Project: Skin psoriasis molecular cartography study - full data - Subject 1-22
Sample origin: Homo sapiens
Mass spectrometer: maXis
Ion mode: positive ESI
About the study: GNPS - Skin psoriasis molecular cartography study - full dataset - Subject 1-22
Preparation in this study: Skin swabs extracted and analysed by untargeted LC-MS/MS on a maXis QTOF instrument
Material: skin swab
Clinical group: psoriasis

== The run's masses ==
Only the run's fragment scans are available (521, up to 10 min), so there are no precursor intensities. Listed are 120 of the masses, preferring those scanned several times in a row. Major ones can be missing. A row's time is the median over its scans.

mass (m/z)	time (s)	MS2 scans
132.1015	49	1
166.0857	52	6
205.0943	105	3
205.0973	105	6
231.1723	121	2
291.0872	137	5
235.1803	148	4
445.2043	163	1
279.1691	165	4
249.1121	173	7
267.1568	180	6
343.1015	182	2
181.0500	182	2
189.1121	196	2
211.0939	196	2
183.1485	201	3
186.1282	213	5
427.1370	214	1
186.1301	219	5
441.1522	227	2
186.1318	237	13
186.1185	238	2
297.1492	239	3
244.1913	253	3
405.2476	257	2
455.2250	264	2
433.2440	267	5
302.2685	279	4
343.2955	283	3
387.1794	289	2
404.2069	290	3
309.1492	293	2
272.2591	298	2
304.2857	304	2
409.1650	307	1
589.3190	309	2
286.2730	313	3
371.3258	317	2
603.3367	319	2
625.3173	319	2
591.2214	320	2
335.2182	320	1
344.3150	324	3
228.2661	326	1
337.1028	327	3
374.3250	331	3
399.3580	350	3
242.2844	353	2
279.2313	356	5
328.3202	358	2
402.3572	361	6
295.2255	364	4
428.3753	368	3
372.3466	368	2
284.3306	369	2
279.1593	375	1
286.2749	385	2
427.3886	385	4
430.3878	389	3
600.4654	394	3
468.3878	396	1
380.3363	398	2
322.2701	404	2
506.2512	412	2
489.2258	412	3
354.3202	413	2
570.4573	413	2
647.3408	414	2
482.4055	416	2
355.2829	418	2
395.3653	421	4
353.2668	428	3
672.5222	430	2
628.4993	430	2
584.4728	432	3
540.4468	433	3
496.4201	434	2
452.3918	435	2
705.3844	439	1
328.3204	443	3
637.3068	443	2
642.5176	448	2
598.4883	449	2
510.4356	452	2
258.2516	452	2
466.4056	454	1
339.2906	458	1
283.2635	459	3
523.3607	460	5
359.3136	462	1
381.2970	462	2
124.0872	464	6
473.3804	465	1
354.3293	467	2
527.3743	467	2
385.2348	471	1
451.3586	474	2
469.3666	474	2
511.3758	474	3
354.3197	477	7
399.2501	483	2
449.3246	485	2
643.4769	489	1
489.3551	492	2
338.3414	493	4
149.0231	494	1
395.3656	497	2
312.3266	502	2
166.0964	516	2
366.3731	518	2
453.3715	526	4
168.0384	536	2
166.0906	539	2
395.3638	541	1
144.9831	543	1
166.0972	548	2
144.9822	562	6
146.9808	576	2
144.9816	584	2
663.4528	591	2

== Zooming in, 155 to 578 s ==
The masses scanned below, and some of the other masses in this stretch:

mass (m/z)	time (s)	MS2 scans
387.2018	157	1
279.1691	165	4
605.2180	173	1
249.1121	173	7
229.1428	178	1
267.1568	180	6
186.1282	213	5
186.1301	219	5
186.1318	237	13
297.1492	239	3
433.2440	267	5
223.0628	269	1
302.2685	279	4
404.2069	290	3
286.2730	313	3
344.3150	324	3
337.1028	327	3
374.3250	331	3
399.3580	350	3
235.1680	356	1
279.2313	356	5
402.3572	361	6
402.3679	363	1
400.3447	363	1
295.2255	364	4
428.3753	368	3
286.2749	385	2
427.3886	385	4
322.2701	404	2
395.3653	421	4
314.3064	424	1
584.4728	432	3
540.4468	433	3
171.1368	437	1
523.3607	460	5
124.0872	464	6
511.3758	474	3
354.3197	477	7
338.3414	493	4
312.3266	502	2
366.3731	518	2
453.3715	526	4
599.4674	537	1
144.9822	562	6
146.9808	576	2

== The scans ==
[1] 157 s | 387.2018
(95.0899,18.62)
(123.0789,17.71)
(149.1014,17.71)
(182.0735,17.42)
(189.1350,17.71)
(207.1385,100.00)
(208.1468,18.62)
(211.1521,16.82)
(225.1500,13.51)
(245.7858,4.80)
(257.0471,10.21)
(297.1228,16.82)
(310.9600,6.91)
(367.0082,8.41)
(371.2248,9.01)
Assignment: C19H31O8+; most likely C19H30O8 as [M+H]+. No structure assigned.
Peak formulas, by exact mass: 182.0735 C13H10O+•; 207.1385 C13H19O2+; 208.1468 C13H20O2+•; 225.1500 C13H21O3+
Structure candidates for C19H30O8 [M+H]+, most likely first: Macarangioside D, CC(C=CC1C(CO)=CC(=O)CC1(C)C)OC1OC(CO)C(O)C(O)C1O (9%); CC(=O)CCC1=C(C)C(=O)C(OC2OC(CO)C(O)C(O)C2O)CC1(C)C (6%); CC(=O)C=C(O)C1=C(C)CC(OC2OC(CO)C(O)C(O)C2O)CC1(C)C (6%); none of these (79%)

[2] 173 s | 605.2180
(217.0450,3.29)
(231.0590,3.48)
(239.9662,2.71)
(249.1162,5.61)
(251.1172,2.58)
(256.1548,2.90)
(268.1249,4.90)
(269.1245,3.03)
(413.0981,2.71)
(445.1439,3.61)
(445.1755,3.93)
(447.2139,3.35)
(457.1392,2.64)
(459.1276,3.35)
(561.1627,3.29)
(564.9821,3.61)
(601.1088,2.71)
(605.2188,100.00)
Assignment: Best ion formula, uncertain: C28H38NaO13+. A better scan would help confirm this.

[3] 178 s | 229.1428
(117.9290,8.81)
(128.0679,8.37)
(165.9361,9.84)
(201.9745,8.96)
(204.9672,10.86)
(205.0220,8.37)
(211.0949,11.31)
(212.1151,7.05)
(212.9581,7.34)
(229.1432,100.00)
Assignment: Best ion formula, uncertain: C12H21O4+. Another ion of the same compound would help confirm this.

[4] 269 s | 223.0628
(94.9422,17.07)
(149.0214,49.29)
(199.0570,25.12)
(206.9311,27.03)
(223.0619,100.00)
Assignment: Reads as metal adduct ion. A better scan would help confirm this.

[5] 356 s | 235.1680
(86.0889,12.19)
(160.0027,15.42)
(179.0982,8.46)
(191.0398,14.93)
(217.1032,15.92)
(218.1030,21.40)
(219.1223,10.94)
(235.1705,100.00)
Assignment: Best ion formula, uncertain: C15H23O2+. A better scan would help confirm this.

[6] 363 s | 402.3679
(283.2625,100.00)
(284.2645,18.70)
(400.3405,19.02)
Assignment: Tentative formulas, best first: C22H48N3O3+, score 0.13. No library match.

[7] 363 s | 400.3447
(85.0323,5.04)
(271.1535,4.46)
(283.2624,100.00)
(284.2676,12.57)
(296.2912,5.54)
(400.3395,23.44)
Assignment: Best ion formula, uncertain: C23H46NO4+. A better scan would help confirm this.
Peak formulas, by exact mass: 283.2624 C18H35O2+; 400.3395 C23H46NO4+ precursor

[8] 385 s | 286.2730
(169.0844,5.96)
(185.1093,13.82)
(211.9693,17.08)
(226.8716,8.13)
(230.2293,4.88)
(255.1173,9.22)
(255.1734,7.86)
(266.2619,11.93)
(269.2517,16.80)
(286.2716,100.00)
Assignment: Best ion formula, uncertain: C17H36NO2+. A better scan would help confirm this.

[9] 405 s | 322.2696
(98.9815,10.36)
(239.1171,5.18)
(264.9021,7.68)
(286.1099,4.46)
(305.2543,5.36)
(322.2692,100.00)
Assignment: The ion is C18H37NNaO2+. Another ion of the same compound would help confirm this.

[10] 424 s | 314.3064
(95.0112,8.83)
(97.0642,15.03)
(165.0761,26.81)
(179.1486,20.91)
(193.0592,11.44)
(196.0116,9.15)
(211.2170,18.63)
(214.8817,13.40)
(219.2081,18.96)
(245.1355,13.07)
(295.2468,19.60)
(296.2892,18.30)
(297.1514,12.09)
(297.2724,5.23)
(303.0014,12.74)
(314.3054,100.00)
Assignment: Best ion formula, uncertain: C19H40NO2+. A better scan would help confirm this.

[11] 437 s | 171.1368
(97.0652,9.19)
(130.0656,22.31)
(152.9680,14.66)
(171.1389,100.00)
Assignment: Best ion formula, uncertain: C10H19O2+. May be an in-source fragment.

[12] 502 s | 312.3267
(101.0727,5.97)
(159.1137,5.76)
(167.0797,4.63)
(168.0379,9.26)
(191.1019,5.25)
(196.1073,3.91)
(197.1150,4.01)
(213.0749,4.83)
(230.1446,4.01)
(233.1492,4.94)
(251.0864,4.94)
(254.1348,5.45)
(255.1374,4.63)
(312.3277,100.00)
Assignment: Best ion formula, uncertain: C20H42NO+. A better scan would help confirm this.

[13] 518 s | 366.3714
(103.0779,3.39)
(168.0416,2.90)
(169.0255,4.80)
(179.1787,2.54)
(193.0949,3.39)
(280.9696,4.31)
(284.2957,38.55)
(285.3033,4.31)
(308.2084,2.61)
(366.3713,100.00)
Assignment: Best ion formula, uncertain: C24H48NO+.
Peak formulas, by exact mass: 179.1787 C13H23+; 284.2957 C18H38NO+ (C6H10 lost); 366.3713 C24H48NO+ precursor
Structure candidates for C24H47NO [M+H]+, most likely first: N-cyclohexyloctadecanamide, CCCCCCCCCCCCCCCCCC(=O)NC1CCCCC1 (20%); none of these (80%)

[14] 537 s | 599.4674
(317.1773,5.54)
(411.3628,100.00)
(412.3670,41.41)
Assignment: C38H63O5+; most likely C38H62O5 as [M+H]+. No structure assigned.
Peak formulas, by exact mass: 411.3628 C29H47O+
Structure candidates for C38H62O5 [M+H]+, most likely first: CCC(CCC(C)C1CCC2C3C(=O)C=C4CC(OC(=O)CCCCCCCC(=O)O)CCC4(C)C3CCC12C)C(C)C (in silico) (15%); none of these (85%)

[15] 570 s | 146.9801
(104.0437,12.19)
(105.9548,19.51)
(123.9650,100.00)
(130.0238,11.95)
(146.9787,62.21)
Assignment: Reads as inorganic or metal-containing ion.

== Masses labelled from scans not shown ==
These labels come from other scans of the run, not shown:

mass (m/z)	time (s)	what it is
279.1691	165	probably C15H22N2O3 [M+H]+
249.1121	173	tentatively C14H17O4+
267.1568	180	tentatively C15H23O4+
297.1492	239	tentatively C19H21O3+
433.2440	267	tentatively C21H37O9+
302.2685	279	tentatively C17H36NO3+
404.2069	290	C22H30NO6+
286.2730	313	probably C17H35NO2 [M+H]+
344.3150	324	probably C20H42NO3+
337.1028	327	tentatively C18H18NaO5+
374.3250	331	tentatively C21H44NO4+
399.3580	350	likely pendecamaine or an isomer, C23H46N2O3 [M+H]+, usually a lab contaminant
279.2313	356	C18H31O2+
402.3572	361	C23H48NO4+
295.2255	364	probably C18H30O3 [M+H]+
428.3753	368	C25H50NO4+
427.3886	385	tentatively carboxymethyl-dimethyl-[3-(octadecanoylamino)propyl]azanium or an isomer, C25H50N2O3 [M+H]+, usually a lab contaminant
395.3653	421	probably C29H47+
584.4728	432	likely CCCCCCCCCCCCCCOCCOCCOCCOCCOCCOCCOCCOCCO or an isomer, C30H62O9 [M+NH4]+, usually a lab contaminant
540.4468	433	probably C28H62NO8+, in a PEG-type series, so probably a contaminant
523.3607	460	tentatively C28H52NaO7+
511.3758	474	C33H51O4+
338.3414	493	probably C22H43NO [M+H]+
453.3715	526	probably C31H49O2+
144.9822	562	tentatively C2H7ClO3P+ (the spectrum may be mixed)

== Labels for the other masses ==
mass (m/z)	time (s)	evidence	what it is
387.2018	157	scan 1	probably C19H30O8 [M+H]+
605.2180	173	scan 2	tentatively C28H38NaO13+
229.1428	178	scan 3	tentatively C12H21O4+
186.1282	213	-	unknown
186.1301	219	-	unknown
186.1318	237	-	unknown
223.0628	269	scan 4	probably a metal adduct ion
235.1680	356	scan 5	tentatively C15H23O2+
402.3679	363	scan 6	unknown
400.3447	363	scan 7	tentatively C23H46NO4+
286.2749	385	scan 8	tentatively C17H36NO2+
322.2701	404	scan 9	probably C18H37NNaO2+
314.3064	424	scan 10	tentatively C19H40NO2+
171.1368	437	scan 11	tentatively C10H19O2+
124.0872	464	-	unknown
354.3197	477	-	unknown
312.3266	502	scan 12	tentatively C20H42NO+
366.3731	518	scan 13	tentatively C24H48NO+
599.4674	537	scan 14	probably C38H62O5 [M+H]+
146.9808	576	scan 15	probably an inorganic or metal-containing ion